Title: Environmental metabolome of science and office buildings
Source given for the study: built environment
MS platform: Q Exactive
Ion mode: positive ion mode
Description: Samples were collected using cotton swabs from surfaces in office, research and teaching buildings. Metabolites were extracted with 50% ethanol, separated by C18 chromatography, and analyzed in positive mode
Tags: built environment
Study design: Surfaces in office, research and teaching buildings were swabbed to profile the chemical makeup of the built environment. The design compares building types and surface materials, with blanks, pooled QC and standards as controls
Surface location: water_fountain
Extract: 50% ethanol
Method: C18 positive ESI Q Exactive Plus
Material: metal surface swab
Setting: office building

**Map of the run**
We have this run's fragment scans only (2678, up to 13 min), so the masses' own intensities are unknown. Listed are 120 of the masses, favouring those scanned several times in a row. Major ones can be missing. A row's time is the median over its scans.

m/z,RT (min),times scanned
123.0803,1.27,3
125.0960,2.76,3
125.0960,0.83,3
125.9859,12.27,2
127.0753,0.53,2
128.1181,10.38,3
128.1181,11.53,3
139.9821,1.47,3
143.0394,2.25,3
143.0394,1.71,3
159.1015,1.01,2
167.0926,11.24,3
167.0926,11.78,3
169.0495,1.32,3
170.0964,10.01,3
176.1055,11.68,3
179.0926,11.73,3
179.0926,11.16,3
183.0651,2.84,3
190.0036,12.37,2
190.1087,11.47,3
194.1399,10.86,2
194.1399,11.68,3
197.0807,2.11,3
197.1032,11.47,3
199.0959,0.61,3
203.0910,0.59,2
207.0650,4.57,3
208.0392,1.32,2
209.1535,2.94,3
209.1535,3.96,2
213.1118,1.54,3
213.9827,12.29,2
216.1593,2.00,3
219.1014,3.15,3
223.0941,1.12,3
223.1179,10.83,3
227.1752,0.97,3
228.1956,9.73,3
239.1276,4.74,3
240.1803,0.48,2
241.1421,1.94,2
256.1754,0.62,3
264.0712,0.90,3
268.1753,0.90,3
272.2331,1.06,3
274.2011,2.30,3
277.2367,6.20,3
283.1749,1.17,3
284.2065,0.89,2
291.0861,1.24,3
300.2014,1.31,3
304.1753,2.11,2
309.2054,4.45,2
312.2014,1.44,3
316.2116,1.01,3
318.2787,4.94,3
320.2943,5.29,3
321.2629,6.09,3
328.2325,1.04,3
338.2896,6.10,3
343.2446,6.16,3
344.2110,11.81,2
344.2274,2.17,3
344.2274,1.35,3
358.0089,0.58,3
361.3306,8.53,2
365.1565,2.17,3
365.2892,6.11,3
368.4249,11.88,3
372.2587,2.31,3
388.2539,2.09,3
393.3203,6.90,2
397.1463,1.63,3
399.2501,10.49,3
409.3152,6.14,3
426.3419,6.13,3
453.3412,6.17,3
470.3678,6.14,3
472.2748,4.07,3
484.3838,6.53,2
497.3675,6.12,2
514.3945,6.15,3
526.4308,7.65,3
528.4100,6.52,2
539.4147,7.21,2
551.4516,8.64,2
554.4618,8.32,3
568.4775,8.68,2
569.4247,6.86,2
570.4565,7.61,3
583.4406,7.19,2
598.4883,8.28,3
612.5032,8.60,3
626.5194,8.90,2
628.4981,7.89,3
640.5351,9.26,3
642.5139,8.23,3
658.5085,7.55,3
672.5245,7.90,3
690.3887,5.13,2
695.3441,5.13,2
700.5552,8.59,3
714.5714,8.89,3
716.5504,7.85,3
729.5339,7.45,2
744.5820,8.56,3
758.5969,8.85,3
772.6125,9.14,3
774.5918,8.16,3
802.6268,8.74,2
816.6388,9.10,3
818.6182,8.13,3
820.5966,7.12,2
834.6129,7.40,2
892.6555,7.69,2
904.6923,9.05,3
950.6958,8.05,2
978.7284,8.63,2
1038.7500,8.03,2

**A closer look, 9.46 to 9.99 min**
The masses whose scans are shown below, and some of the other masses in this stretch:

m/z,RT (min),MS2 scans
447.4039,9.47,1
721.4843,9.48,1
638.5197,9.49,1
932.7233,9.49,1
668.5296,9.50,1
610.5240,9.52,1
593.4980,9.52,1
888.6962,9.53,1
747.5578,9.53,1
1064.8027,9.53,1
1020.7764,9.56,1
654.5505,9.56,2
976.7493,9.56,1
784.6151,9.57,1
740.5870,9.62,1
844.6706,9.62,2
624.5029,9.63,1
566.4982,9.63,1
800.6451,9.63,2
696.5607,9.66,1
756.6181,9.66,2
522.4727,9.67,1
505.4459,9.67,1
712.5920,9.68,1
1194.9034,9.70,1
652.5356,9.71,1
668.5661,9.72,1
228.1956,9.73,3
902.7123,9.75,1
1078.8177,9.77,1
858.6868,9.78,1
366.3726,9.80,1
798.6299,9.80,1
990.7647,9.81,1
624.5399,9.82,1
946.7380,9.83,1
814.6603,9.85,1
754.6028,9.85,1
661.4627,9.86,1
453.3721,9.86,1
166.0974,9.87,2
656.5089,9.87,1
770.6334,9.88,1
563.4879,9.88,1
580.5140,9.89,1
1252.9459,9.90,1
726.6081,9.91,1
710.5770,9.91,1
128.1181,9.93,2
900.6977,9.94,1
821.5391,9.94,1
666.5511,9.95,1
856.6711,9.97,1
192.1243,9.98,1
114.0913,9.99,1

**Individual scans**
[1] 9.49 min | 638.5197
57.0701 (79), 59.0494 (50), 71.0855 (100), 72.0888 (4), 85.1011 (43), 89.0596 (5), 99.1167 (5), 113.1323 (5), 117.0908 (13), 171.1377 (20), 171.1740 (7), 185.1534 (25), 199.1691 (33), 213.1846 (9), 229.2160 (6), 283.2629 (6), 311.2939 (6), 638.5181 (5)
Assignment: Tentative composition C34H72NO9+. This spectrum alone may not be enough to confirm it. Estimated probability 0.60.
Candidates for C34H68O9 [M+NH4]+, with the chance of each: CCCCCCCCCCCCCCCCCCCC(=O)OCCOCCOCCOCCOCCOCCOCCO (in silico) (10%); something else (90%)
Annotated peaks: m/z 638.5181 precursor; m/z 311.2939 C20H39O2+; m/z 283.2629 C18H35O2+; m/z 229.2160 C14H29O2+; m/z 213.1846 C13H25O2+; m/z 199.1691 C12H23O2+; m/z 185.1534 C11H21O2+; m/z 171.1740 C11H23O+; m/z 171.1377 C10H19O2+; m/z 117.0908 C6H13O2+; m/z 113.1323 C8H17+; m/z 99.1167 C7H15+; m/z 85.1011 C6H13+; m/z 71.0855 C5H11+; m/z 59.0494 C3H7O+; m/z 57.0701 C4H9+

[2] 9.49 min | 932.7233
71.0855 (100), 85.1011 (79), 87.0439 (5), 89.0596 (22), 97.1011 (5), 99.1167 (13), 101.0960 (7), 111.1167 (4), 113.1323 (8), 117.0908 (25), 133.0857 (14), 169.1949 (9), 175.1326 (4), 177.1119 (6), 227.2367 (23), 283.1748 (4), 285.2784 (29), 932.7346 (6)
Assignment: Likely formula C48H98O15 ([M+NH4]+, ion C48H102NO15+). Estimated probability 0.80.
Candidates for C48H98O15 [M+NH4]+, with the chance of each: CCCCCCCCCCCCCCOCC(C)OCC(C)OCC(C)OCC(C)OCC(C)OCC(C)OCCOCCOCCOCCOCCOCCOCCOCCO (in silico) (13%); something else (87%)
Annotated peaks: m/z 285.2784 C18H37O2+; m/z 283.1748 C12H27O7+; m/z 227.2367 C15H31O+; m/z 177.1119 C8H17O4+; m/z 169.1949 C12H25+; m/z 117.0908 C6H13O2+; m/z 113.1323 C8H17+; m/z 111.1167 C8H15+; m/z 101.0960 C6H13O+; m/z 99.1167 C7H15+; m/z 97.1011 C7H13+; m/z 89.0596 C4H9O2+; m/z 87.0439 C4H7O2+; m/z 85.1011 C6H13+; m/z 71.0855 C5H11+

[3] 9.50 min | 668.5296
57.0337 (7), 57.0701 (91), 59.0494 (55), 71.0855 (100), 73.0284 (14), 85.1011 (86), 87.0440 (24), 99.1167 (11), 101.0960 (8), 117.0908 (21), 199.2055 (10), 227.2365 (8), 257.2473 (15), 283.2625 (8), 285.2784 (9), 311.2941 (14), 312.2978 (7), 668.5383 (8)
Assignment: Tentatively CCCCCCCCCCCCCCCCCC(=O)OCCOCCOCCOCCOCCOCCOCCOCCOC or a related isomer (C35H70O10, [M+NH4]+). This scan alone may not settle the call. Estimated probability 0.61.
Annotated peaks: m/z 311.2941 C20H39O2+; m/z 285.2784 C18H37O2+; m/z 283.2625 C18H35O2+; m/z 257.2473 C16H33O2+; m/z 227.2365 C15H31O+; m/z 199.2055 C13H27O+; m/z 117.0908 C6H13O2+; m/z 101.0960 C6H13O+; m/z 99.1167 C7H15+; m/z 87.0440 C4H7O2+; m/z 85.1011 C6H13+; m/z 73.0284 C3H5O2+; m/z 71.0855 C5H11+; m/z 59.0494 C3H7O+; m/z 57.0701 C4H9+; m/z 57.0337 C3H5O+

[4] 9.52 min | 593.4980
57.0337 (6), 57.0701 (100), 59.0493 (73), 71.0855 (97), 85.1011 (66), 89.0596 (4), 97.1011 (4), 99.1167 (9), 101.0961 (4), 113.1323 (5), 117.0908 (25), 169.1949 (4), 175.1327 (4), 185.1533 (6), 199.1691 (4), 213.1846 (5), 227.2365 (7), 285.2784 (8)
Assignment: Ion formula C33H69O8+; adduct and structure open. This ion alone may not settle the call. Estimated probability 0.91.
Annotated peaks: m/z 285.2784 C18H37O2+; m/z 227.2365 C15H31O+; m/z 213.1846 C13H25O2+; m/z 185.1533 C11H21O2+; m/z 117.0908 C6H13O2+; m/z 113.1323 C8H17+; m/z 101.0961 C6H13O+; m/z 99.1167 C7H15+; m/z 85.1011 C6H13+; m/z 71.0855 C5H11+; m/z 59.0493 C3H7O+; m/z 57.0701 C4H9+; m/z 57.0337 C3H5O+

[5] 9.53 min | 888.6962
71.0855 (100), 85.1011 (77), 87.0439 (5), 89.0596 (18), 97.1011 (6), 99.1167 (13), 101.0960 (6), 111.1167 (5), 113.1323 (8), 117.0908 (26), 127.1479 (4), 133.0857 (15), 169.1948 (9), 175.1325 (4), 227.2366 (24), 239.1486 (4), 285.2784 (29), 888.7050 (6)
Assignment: Low-mass fragments fit 169.1948 C12H25+, 117.0908 C6H13O2+, 113.1323 C8H17+, 111.1167 C8H15+, 101.0960 C6H13O+, 99.1167 C7H15+, 97.1011 C7H13+, 89.0596 C4H9O2+, 85.1011 C6H13+, 71.0855 C5H11+. Formula: undetermined. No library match.

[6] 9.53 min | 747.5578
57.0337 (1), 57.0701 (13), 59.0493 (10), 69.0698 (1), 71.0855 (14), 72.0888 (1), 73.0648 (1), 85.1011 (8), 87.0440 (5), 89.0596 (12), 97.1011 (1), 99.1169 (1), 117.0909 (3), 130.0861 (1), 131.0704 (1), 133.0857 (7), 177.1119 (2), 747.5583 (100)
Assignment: Likely formula C39H80O11 ([M+Na]+, ion C39H80NaO11+). This ion alone may not settle the call. Estimated probability 0.81.
Annotated peaks: m/z 747.5583 precursor; m/z 131.0704 C6H11O3+; m/z 117.0909 C6H13O2+; m/z 99.1169 C7H15+; m/z 97.1011 C7H13+; m/z 87.0440 C4H7O2+; m/z 85.1011 C6H13+; m/z 73.0648 C4H9O+; m/z 71.0855 C5H11+; m/z 69.0698 C5H9+; m/z 59.0493 C3H7O+; m/z 57.0701 C4H9+; m/z 57.0337 C3H5O+

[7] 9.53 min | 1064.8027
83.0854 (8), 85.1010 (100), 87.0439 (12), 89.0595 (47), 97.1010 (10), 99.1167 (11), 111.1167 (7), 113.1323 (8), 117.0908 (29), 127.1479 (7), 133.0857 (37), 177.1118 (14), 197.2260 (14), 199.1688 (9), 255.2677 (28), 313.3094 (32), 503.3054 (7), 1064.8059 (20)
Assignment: Tentative composition C54H114NO18+. Estimated probability 0.54.
Annotated peaks: m/z 1064.8059 precursor; m/z 503.3054 C22H47O12+; m/z 313.3094 C20H41O2+; m/z 255.2677 C17H35O+; m/z 199.1688 C12H23O2+; m/z 197.2260 C14H29+; m/z 177.1118 C8H17O4+; m/z 127.1479 C9H19+; m/z 117.0908 C6H13O2+; m/z 113.1323 C8H17+; m/z 111.1167 C8H15+; m/z 99.1167 C7H15+; m/z 97.1010 C7H13+; m/z 89.0595 C4H9O2+; m/z 87.0439 C4H7O2+; m/z 85.1010 C6H13+; m/z 83.0854 C6H11+

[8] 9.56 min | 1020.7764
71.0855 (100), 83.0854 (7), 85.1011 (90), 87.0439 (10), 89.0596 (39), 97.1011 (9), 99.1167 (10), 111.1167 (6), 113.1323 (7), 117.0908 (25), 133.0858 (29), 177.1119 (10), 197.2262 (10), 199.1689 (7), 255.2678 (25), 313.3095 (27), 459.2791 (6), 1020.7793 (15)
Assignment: Low-mass fragments fit 117.0908 C6H13O2+, 113.1323 C8H17+, 111.1167 C8H15+, 99.1167 C7H15+, 97.1011 C7H13+, 89.0596 C4H9O2+, 87.0439 C4H7O2+, 85.1011 C6H13+, 83.0854 C6H11+, 71.0855 C5H11+. Formula: undetermined. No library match.

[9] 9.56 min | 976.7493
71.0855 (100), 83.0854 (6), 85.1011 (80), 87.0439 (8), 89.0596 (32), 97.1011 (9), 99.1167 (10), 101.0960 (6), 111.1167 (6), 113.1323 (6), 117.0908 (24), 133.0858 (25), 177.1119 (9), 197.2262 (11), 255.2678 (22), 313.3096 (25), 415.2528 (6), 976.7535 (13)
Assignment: Low-mass fragments fit 117.0908 C6H13O2+, 113.1323 C8H17+, 111.1167 C8H15+, 101.0960 C6H13O+, 99.1167 C7H15+, 97.1011 C7H13+, 89.0596 C4H9O2+, 87.0439 C4H7O2+, 85.1011 C6H13+, 83.0854 C6H11+, 71.0855 C5H11+. Formula: undetermined. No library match.

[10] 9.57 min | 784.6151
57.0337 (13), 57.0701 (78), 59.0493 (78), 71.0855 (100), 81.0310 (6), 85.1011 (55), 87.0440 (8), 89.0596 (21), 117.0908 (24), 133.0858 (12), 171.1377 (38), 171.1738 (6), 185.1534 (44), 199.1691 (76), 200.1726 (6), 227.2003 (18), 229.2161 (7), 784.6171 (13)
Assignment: Low-mass fragments fit 171.1738 C11H23O+, 171.1377 C10H19O2+, 117.0908 C6H13O2+, 89.0596 C4H9O2+, 87.0440 C4H7O2+, 85.1011 C6H13+, 71.0855 C5H11+, 59.0493 C3H7O+, 57.0701 C4H9+, 57.0337 C3H5O+. Formula: undetermined. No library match.

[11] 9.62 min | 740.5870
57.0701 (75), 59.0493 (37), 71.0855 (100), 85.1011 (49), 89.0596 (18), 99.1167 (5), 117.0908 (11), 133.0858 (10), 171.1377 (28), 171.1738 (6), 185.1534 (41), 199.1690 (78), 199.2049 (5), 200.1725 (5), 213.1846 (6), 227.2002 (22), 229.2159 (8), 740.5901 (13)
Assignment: Tentative composition C39H82NO11+. This scan alone may not settle the call. Estimated probability 0.73.
Candidates for C39H78O11 [M+NH4]+, with the chance of each: CCCCCCCCCCCCCOCCOCCOCCOCCOCCOCCOCCOCCOCCOC(=O)C(CC)CCCC (24%); something else (76%)
Annotated peaks: m/z 740.5901 precursor; m/z 229.2159 C14H29O2+; m/z 227.2002 C14H27O2+; m/z 213.1846 C13H25O2+; m/z 199.2049 C13H27O+; m/z 199.1690 C12H23O2+; m/z 185.1534 C11H21O2+; m/z 171.1738 C11H23O+; m/z 171.1377 C10H19O2+; m/z 117.0908 C6H13O2+; m/z 99.1167 C7H15+; m/z 85.1011 C6H13+; m/z 71.0855 C5H11+; m/z 59.0493 C3H7O+; m/z 57.0701 C4H9+

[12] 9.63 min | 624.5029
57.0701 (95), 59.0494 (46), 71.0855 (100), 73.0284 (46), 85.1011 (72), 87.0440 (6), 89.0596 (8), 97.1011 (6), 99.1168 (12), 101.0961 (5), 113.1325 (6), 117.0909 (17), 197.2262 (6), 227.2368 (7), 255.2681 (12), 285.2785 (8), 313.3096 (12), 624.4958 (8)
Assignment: Tentative composition C33H70NO9+. This scan alone may not settle the call. Estimated probability 0.70.
Candidates for C33H66O9 [M+NH4]+, with the chance of each: CCCCCCCCCCCCCCCCCC(=O)OCCOCCOCCOCCOCCOCCOCCOC (42%); something else (58%)
Annotated peaks: m/z 313.3096 C20H41O2+; m/z 285.2785 C18H37O2+; m/z 255.2681 C17H35O+; m/z 227.2368 C15H31O+; m/z 197.2262 C14H29+; m/z 117.0909 C6H13O2+; m/z 113.1325 C8H17+; m/z 101.0961 C6H13O+; m/z 99.1168 C7H15+; m/z 97.1011 C7H13+; m/z 87.0440 C4H7O2+; m/z 85.1011 C6H13+; m/z 73.0284 C3H5O2+; m/z 71.0855 C5H11+; m/z 59.0494 C3H7O+; m/z 57.0701 C4H9+

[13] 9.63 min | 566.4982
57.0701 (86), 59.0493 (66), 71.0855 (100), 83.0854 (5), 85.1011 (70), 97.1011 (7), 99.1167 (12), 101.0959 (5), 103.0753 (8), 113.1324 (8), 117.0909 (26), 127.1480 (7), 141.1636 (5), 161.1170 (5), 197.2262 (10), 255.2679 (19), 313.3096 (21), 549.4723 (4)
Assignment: Likely formula C31H64O7 ([M+NH4]+, ion C31H68NO7+). Estimated probability 0.80.
Candidates for C31H64O7 [M+NH4]+, with the chance of each: CCCCCCCCCCCCCCCOCC(C)OCC(C)OCC(C)OCC(C)OCCOCCO (11%); CCCCCCCCCCCCCCCCOCC(C)OCC(C)OCC(C)OCCOCCOCCO (in silico) (7%); CCCCCCCCCCCCCOCC(C)OCC(C)OCC(C)OCC(C)OCC(C)OCC(C)O (in silico) (5%); something else (77%)
Annotated peaks: m/z 549.4723 C31H65O7+ loss of NH3; m/z 255.2679 C17H35O+; m/z 197.2262 C14H29+; m/z 161.1170 C8H17O3+; m/z 141.1636 C10H21+; m/z 127.1480 C9H19+; m/z 117.0909 C6H13O2+; m/z 113.1324 C8H17+; m/z 103.0753 C5H11O2+; m/z 101.0959 C6H13O+; m/z 99.1167 C7H15+; m/z 97.1011 C7H13+; m/z 85.1011 C6H13+; m/z 83.0854 C6H11+; m/z 71.0855 C5H11+; m/z 59.0493 C3H7O+; m/z 57.0701 C4H9+

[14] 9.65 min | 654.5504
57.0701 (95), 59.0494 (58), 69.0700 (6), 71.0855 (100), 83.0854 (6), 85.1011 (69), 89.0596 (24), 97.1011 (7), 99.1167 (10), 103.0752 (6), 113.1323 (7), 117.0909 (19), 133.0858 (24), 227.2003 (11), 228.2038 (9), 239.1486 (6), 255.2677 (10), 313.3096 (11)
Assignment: Tentatively CCCCCCCCCCCCCCOCC(C)OCC(C)OCC(C)OCC(C)OCC(C)OCCOCCOCCO or a related isomer (C35H72O9, [M+NH4]+). Estimated probability 0.51.
Candidates for C35H72O9 [M+NH4]+, with the chance of each: CCCCCCCCCCCCCCOCC(C)OCC(C)OCC(C)OCC(C)OCC(C)OCCOCCOCCO (33%); CCCCCCCCCCCCCCCOCC(C)OCC(C)OCC(C)OCC(C)OCCOCCOCCOCCO (10%); CCCCCCCCCCCCCOCC(C)OCC(C)OCC(C)OCC(C)OCC(C)OCC(C)OCCOCCO (7%); something else (50%)
Annotated peaks: m/z 313.3096 C20H41O2+; m/z 255.2677 C17H35O+; m/z 239.1486 C10H23O6+; m/z 227.2003 C14H27O2+; m/z 117.0909 C6H13O2+; m/z 113.1323 C8H17+; m/z 103.0752 C5H11O2+; m/z 99.1167 C7H15+; m/z 97.1011 C7H13+; m/z 85.1011 C6H13+; m/z 83.0854 C6H11+; m/z 71.0855 C5H11+; m/z 69.0700 C5H9+; m/z 59.0494 C3H7O+; m/z 57.0701 C4H9+

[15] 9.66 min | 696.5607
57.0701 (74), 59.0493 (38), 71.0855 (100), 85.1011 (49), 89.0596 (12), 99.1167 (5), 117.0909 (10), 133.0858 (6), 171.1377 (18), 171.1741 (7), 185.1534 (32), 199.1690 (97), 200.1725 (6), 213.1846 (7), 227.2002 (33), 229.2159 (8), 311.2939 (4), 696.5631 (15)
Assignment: Formula candidates: C37H78NO10+, score 0.68. If right, neutral C37H74O10, [M+NH4]+. Under C37H78NO10+: assigned ions: 229.2159 C14H29O2+, 227.2002 C14H27O2+, 213.1846 C13H25O2+, 199.1690 C12H23O2+, 185.1534 C11H21O2+, 171.1741 C11H23O+, 171.1377 C10H19O2+, 117.0909 C6H13O2+, 99.1167 C7H15+, 85.1011 C6H13+, 71.0855 C5H11+, 59.0493 C3H7O+, 57.0701 C4H9+. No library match.

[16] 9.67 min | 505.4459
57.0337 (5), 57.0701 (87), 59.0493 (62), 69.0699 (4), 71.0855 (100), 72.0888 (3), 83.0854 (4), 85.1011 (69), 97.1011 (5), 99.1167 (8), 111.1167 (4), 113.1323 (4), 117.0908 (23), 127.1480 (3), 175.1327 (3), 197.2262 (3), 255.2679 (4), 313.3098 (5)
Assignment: Likely formula C29H60O6 ([M+H]+, ion C29H61O6+). Estimated probability 0.99.
Candidates for C29H60O6 [M+H]+, with the chance of each: CCCCCCCCCCCCCCOCC(C)OCC(C)OCC(C)OCC(C)OCC(C)O (in silico) (19%); CCCCCCCCCCCCCCOC(C)COC(C)COC(C)COC(C)COC(C)CO (in silico) (4%); something else (77%)
Annotated peaks: m/z 313.3098 C20H41O2+; m/z 255.2679 C17H35O+; m/z 117.0908 C6H13O2+; m/z 99.1167 C7H15+; m/z 97.1011 C7H13+; m/z 85.1011 C6H13+; m/z 83.0854 C6H11+; m/z 71.0855 C5H11+; m/z 59.0493 C3H7O+; m/z 57.0701 C4H9+; m/z 57.0337 C3H5O+

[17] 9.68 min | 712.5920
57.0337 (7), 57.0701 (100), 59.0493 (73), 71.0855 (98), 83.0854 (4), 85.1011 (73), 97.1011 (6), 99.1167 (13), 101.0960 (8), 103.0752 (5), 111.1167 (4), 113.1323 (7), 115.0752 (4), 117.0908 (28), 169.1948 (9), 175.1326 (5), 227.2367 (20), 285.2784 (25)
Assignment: Likely formula C38H78O10 ([M+NH4]+, ion C38H82NO10+). Estimated probability 0.96.
Candidates for C38H78O10 [M+NH4]+, with the chance of each: CCCCCCCCCCCCCCOCC(C)OCC(C)OCC(C)OCC(C)OCC(C)OCC(C)OCCOCCOCCO (15%); something else (85%)
Annotated peaks: m/z 285.2784 C18H37O2+; m/z 227.2367 C15H31O+; m/z 175.1326 C9H19O3+; m/z 169.1948 C12H25+; m/z 117.0908 C6H13O2+; m/z 113.1323 C8H17+; m/z 111.1167 C8H15+; m/z 103.0752 C5H11O2+; m/z 101.0960 C6H13O+; m/z 99.1167 C7H15+; m/z 97.1011 C7H13+; m/z 85.1011 C6H13+; m/z 71.0855 C5H11+; m/z 59.0493 C3H7O+; m/z 57.0701 C4H9+; m/z 57.0337 C3H5O+

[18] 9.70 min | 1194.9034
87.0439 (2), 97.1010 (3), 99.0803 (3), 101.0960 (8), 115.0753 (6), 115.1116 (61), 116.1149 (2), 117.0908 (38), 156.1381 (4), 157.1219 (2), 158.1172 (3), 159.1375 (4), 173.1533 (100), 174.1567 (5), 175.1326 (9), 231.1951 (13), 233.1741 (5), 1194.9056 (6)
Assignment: Low-mass fragments fit 173.1533 C10H21O2+, 117.0908 C6H13O2+, 115.1116 C7H15O+, 115.0753 C6H11O2+, 101.0960 C6H13O+. Formula: undetermined. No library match.

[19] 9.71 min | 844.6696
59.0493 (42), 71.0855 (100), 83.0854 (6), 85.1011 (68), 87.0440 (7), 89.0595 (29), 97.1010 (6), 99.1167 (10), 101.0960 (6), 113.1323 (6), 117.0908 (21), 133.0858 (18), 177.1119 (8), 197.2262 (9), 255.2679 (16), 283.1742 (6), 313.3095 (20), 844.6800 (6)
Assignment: Tentatively CCCCCCCCCCCCCCOCC(C)OCC(C)OCC(C)OCC(C)OCC(C)OCC(C)OCCOCCOCCOCCOCCOCCO or a related isomer (C44H90O13, [M+NH4]+). Estimated probability 0.52.
Candidates for C44H90O13 [M+NH4]+, with the chance of each: CCCCCCCCCCCCCCOCC(C)OCC(C)OCC(C)OCC(C)OCC(C)OCC(C)OCCOCCOCCOCCOCCOCCO (42%); something else (58%)
Annotated peaks: m/z 844.6800 precursor; m/z 313.3095 C20H41O2+; m/z 283.1742 C12H27O7+; m/z 255.2679 C17H35O+; m/z 197.2262 C14H29+; m/z 117.0908 C6H13O2+; m/z 113.1323 C8H17+; m/z 101.0960 C6H13O+; m/z 99.1167 C7H15+; m/z 97.1010 C7H13+; m/z 87.0440 C4H7O2+; m/z 85.1011 C6H13+; m/z 83.0854 C6H11+; m/z 71.0855 C5H11+; m/z 59.0493 C3H7O+

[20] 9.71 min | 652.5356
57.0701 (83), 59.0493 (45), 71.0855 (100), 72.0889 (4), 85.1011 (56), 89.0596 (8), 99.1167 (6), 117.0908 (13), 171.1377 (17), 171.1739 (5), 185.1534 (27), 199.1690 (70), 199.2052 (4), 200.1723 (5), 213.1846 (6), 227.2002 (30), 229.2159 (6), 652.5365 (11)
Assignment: Low-mass fragments fit 171.1739 C11H23O+, 171.1377 C10H19O2+, 117.0908 C6H13O2+, 99.1167 C7H15+, 89.0596 C4H9O2+, 85.1011 C6H13+, 71.0855 C5H11+, 59.0493 C3H7O+, 57.0701 C4H9+. Formula candidates: C35H74NO9+, score 0.38. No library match.

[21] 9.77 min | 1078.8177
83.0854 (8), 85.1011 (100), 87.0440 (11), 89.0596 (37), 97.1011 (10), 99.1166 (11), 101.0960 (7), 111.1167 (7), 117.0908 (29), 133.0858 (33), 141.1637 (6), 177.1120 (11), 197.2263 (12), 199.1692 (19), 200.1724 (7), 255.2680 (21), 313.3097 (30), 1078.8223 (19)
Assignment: Low-mass fragments fit 141.1637 C10H21+, 117.0908 C6H13O2+, 111.1167 C8H15+, 101.0960 C6H13O+, 99.1166 C7H15+, 97.1011 C7H13+, 89.0596 C4H9O2+, 87.0440 C4H7O2+, 85.1011 C6H13+, 83.0854 C6H11+. Formula: undetermined. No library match.

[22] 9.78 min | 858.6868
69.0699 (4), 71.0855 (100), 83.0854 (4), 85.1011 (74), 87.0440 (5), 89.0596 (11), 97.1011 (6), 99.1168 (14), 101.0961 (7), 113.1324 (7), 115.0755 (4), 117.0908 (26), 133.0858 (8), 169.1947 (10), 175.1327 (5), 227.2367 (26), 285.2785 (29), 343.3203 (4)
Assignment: Likely formula C45H92O13 ([M+NH4]+, ion C45H96NO13+). This scan alone may not settle the call. Estimated probability 0.79.
Annotated peaks: m/z 285.2785 C18H37O2+; m/z 227.2367 C15H31O+; m/z 175.1327 C9H19O3+; m/z 169.1947 C12H25+; m/z 117.0908 C6H13O2+; m/z 113.1324 C8H17+; m/z 101.0961 C6H13O+; m/z 99.1168 C7H15+; m/z 97.1011 C7H13+; m/z 87.0440 C4H7O2+; m/z 85.1011 C6H13+; m/z 71.0855 C5H11+; m/z 69.0699 C5H9+

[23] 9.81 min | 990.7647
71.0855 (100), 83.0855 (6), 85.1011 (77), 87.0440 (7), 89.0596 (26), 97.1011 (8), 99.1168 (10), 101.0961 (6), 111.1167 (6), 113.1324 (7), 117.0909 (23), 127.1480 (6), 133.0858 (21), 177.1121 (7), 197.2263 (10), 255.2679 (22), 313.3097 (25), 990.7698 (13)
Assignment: Low-mass fragments fit 127.1480 C9H19+, 117.0909 C6H13O2+, 113.1324 C8H17+, 111.1167 C8H15+, 101.0961 C6H13O+, 99.1168 C7H15+, 97.1011 C7H13+, 89.0596 C4H9O2+, 87.0440 C4H7O2+, 85.1011 C6H13+, 83.0855 C6H11+, 71.0855 C5H11+. Formula: undetermined. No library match.

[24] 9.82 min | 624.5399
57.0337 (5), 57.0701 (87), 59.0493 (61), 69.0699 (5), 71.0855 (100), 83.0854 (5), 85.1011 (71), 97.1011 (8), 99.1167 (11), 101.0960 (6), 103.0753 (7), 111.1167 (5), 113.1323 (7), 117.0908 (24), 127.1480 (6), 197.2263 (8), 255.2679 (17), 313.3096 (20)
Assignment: Tentative composition C34H74NO8+. Estimated probability 0.70.
Candidates for C34H70O8 [M+NH4]+, with the chance of each: CCCCCCCCCCCCCCCOCC(C)OCC(C)OCC(C)OCC(C)OCC(C)OCCOCCO (6%); CCCCCCCCCCCCCOCC(C)OCC(C)OCC(C)OCC(C)OCC(C)OCC(C)OCC(C)O (in silico) (6%); CCCCCCCCCCCCCCCCOCC(C)OCC(C)OCC(C)OCC(C)OCCOCCOCCO (in silico) (5%); something else (83%)
Annotated peaks: m/z 313.3096 C20H41O2+; m/z 255.2679 C17H35O+; m/z 197.2263 C14H29+; m/z 127.1480 C9H19+; m/z 117.0908 C6H13O2+; m/z 113.1323 C8H17+; m/z 111.1167 C8H15+; m/z 103.0753 C5H11O2+; m/z 101.0960 C6H13O+; m/z 99.1167 C7H15+; m/z 97.1011 C7H13+; m/z 85.1011 C6H13+; m/z 83.0854 C6H11+; m/z 71.0855 C5H11+; m/z 69.0699 C5H9+; m/z 59.0493 C3H7O+; m/z 57.0701 C4H9+; m/z 57.0337 C3H5O+

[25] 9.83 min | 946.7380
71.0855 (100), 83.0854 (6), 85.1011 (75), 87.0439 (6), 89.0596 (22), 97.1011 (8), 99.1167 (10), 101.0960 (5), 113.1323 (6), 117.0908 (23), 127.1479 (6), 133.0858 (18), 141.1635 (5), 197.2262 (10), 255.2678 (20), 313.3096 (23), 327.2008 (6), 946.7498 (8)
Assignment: Low-mass fragments fit 127.1479 C9H19+, 117.0908 C6H13O2+, 113.1323 C8H17+, 101.0960 C6H13O+, 99.1167 C7H15+, 97.1011 C7H13+, 89.0596 C4H9O2+, 87.0439 C4H7O2+, 85.1011 C6H13+, 83.0854 C6H11+, 71.0855 C5H11+. Formula: undetermined. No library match.

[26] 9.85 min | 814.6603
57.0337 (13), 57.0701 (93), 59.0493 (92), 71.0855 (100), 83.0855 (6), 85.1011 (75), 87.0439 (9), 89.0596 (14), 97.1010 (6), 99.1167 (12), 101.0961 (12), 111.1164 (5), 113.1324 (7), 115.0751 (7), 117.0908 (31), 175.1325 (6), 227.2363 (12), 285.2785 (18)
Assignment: Likely formula C43H88O12 ([M+NH4]+, ion C43H92NO12+). This scan alone may not settle the call. Estimated probability 0.75.
Annotated peaks: m/z 285.2785 C18H37O2+; m/z 227.2363 C15H31O+; m/z 175.1325 C9H19O3+; m/z 117.0908 C6H13O2+; m/z 115.0751 C6H11O2+; m/z 113.1324 C8H17+; m/z 111.1164 C8H15+; m/z 101.0961 C6H13O+; m/z 99.1167 C7H15+; m/z 97.1010 C7H13+; m/z 87.0439 C4H7O2+; m/z 85.1011 C6H13+; m/z 83.0855 C6H11+; m/z 71.0855 C5H11+; m/z 59.0493 C3H7O+; m/z 57.0701 C4H9+; m/z 57.0337 C3H5O+

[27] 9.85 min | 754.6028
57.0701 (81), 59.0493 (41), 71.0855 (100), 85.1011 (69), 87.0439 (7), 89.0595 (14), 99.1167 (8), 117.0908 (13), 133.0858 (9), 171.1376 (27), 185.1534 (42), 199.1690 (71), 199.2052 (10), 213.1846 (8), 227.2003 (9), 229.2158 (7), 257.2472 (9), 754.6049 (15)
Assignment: Likely formula C40H80O11 ([M+NH4]+, ion C40H84NO11+). Estimated probability 0.87.
Annotated peaks: m/z 754.6049 precursor; m/z 257.2472 C16H33O2+; m/z 229.2158 C14H29O2+; m/z 227.2003 C14H27O2+; m/z 213.1846 C13H25O2+; m/z 199.2052 C13H27O+; m/z 199.1690 C12H23O2+; m/z 185.1534 C11H21O2+; m/z 171.1376 C10H19O2+; m/z 117.0908 C6H13O2+; m/z 99.1167 C7H15+; m/z 87.0439 C4H7O2+; m/z 85.1011 C6H13+; m/z 71.0855 C5H11+; m/z 59.0493 C3H7O+; m/z 57.0701 C4H9+

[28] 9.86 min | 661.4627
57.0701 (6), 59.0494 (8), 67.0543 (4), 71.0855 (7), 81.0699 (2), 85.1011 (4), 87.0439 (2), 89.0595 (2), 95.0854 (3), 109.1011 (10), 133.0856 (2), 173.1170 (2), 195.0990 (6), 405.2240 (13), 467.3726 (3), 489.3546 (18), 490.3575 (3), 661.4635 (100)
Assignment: Tentative composition C37H66NaO8+.
Annotated peaks: m/z 661.4635 precursor; m/z 489.3546 C28H50NaO5+; m/z 467.3726 C28H51O5+; m/z 405.2240 C21H34NaO6+; m/z 195.0990 C9H16NaO3+; m/z 173.1170 C9H17O3+; m/z 109.1011 C8H13+; m/z 95.0854 C7H11+; m/z 87.0439 C4H7O2+; m/z 85.1011 C6H13+; m/z 81.0699 C6H9+; m/z 71.0855 C5H11+; m/z 67.0543 C5H7+; m/z 59.0494 C3H7O+; m/z 57.0701 C4H9+

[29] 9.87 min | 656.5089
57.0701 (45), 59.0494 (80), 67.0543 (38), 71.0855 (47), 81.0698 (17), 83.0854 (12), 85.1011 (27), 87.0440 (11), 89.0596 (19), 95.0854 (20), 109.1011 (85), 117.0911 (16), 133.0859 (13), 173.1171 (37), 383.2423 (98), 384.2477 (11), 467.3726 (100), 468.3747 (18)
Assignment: Likely formula C37H66O8 ([M+NH4]+, ion C37H70NO8+). Estimated probability 0.90.
Annotated peaks: m/z 467.3726 C28H51O5+; m/z 383.2423 C21H35O6+; m/z 173.1171 C9H17O3+; m/z 117.0911 C6H13O2+; m/z 109.1011 C8H13+; m/z 95.0854 C7H11+; m/z 87.0440 C4H7O2+; m/z 85.1011 C6H13+; m/z 83.0854 C6H11+; m/z 81.0698 C6H9+; m/z 71.0855 C5H11+; m/z 67.0543 C5H7+; m/z 59.0494 C3H7O+; m/z 57.0701 C4H9+

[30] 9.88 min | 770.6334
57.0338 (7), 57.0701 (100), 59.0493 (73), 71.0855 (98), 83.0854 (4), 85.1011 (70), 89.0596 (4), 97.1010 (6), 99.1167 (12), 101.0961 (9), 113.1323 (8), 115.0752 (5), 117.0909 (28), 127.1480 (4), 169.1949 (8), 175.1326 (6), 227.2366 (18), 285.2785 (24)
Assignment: Likely formula C41H84O11 ([M+NH4]+, ion C41H88NO11+). Estimated probability 0.75.
Candidates for C41H84O11 [M+NH4]+, with the chance of each: CCCCCCCCCCCCCCCOCC(C)OCC(C)OCC(C)OCC(C)OCC(C)OCC(C)OCCOCCOCCOCCO (8%); CCCCCCCCCCCCCCOCC(C)OCC(C)OCC(C)OCC(C)OCC(C)OCC(C)OCC(C)OCCOCCOCCO (in silico) (3%); something else (89%)
Annotated peaks: m/z 285.2785 C18H37O2+; m/z 227.2366 C15H31O+; m/z 175.1326 C9H19O3+; m/z 169.1949 C12H25+; m/z 127.1480 C9H19+; m/z 117.0909 C6H13O2+; m/z 115.0752 C6H11O2+; m/z 113.1323 C8H17+; m/z 101.0961 C6H13O+; m/z 99.1167 C7H15+; m/z 97.1010 C7H13+; m/z 85.1011 C6H13+; m/z 83.0854 C6H11+; m/z 71.0855 C5H11+; m/z 59.0493 C3H7O+; m/z 57.0701 C4H9+; m/z 57.0338 C3H5O+

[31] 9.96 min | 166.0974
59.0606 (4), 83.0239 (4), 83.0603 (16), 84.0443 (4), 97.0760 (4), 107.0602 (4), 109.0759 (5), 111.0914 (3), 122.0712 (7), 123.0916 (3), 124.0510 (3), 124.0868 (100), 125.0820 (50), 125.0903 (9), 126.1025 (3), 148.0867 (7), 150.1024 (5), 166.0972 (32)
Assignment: Likely formula C8H11N3O ([M+H]+, ion C8H12N3O+). Estimated probability 0.88.
Candidates for C8H11N3O [M+H]+, with the chance of each: N-(2,5-dimethylpyrimidin-4-yl)acetamide, CC(=O)Nc1nc(C)ncc1C (in silico) (9%); CC(=O)Nc1cnc(C)nc1C (in silico) (4%); CC(=O)Nc1nc(C)cnc1C (in silico) (4%); something else (83%)
Annotated peaks: m/z 166.0972 precursor; m/z 148.0867 C8H10N3+ loss of H2O; m/z 124.0868 C6H10N3+ loss of C2H2O; m/z 122.0712 C6H8N3+ loss of C2H4O; m/z 109.0759 C6H9N2+ loss of C2H3NO; m/z 107.0602 C6H7N2+ loss of C2H5NO; m/z 84.0443 C4H6NO+ loss of C4H6N2; m/z 83.0603 C4H7N2+ loss of C4H5NO

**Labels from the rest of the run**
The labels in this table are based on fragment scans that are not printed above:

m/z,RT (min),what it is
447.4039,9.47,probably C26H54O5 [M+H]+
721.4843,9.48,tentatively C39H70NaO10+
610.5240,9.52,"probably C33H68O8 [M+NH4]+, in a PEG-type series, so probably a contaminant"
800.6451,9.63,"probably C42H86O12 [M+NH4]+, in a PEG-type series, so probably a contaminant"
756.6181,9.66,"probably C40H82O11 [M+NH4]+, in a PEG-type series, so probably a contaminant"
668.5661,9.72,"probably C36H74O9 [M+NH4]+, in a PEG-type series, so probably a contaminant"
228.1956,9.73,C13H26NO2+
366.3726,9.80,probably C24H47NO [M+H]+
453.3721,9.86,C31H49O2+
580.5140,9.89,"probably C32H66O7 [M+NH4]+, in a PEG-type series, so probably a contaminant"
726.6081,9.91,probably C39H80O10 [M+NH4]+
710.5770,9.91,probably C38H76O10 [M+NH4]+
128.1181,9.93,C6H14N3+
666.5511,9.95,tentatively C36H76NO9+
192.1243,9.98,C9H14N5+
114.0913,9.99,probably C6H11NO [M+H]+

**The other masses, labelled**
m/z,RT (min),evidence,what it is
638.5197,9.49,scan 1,tentatively C34H72NO9+
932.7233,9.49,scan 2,"probably C48H98O15 [M+NH4]+, in a PEG-type series, so probably a contaminant"
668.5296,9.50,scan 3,"tentatively CCCCCCCCCCCCCCCCCC(=O)OCCOCCOCCOCCOCCOCCOCCOCCOC or an isomer, C35H70O10 [M+NH4]+, usually a lab contaminant"
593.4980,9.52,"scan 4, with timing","probably [M+H]+ of the molecule that gives 610.5240 (C33H68O8), in a PEG-type series, so probably a contaminant"
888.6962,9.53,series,"likely a PEG-type polymer or detergent, one of a series with steps of C2H4O"
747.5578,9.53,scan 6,probably C39H80O11 [M+Na]+
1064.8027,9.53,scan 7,"tentatively C54H114NO18+, in a PEG-type series, so probably a contaminant"
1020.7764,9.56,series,"likely a PEG-type polymer or detergent, one of a series with steps of C2H4O"
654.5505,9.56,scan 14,"tentatively CCCCCCCCCCCCCCOCC(C)OCC(C)OCC(C)OCC(C)OCC(C)OCCOCCOCCO or an isomer, C35H72O9 [M+NH4]+, usually a lab contaminant"
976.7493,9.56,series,"likely a PEG-type polymer or detergent, one of a series with steps of C2H4O"
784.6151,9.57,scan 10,unknown
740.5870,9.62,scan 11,tentatively C39H82NO11+
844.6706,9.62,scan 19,"tentatively CCCCCCCCCCCCCCOCC(C)OCC(C)OCC(C)OCC(C)OCC(C)OCC(C)OCCOCCOCCOCCOCCOCCO or an isomer, C44H90O13 [M+NH4]+, usually a lab contaminant"
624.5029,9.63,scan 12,tentatively C33H70NO9+
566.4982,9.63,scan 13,"probably C31H64O7 [M+NH4]+, in a PEG-type series, so probably a contaminant"
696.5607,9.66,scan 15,unknown
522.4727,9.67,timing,probably [M+NH4]+ of the molecule that gives 505.4459 (C29H60O6)
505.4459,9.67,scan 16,probably C29H60O6 [M+H]+
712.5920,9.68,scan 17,"probably C38H78O10 [M+NH4]+, in a PEG-type series, so probably a contaminant"
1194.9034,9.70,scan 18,unknown
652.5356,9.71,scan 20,unknown
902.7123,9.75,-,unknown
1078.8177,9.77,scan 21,unknown
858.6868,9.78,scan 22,probably C45H92O13 [M+NH4]+
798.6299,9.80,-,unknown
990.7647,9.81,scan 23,unknown
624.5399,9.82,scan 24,"tentatively C34H74NO8+, in a PEG-type series, so probably a contaminant"
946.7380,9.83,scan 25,unknown
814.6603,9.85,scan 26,probably C43H88O12 [M+NH4]+
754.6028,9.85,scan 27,probably C40H80O11 [M+NH4]+
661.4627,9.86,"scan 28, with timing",probably [M+Na]+ of the molecule that gives 656.5089 (C37H66O8)
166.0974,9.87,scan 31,probably C8H11N3O [M+H]+
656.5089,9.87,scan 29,probably C37H66O8 [M+NH4]+
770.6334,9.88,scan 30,probably C41H84O11 [M+NH4]+
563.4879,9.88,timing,"probably [M+H]+ of the molecule that gives 580.5140 (C32H66O7), in a PEG-type series, so probably a contaminant"
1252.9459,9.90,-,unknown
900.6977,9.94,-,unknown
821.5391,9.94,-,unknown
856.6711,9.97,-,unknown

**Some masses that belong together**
- At 9.52 min, 2 masses probably come from one molecule, C33H68O8, in a PEG-type series, so probably a contaminant: 610.5240 [M+NH4]+ and 593.4980 [M+H]+.
- At 9.67 min, 2 masses probably come from one molecule, C29H60O6: 505.4459 [M+H]+ and 522.4727 [M+NH4]+.
- At 9.87 min, 2 masses probably come from one molecule, C37H66O8: 656.5089 [M+NH4]+ and 661.4627 [M+Na]+.
- At 9.89 min, 2 masses probably come from one molecule, C32H66O7, in a PEG-type series, so probably a contaminant: 580.5140 [M+NH4]+ and 563.4879 [M+H]+.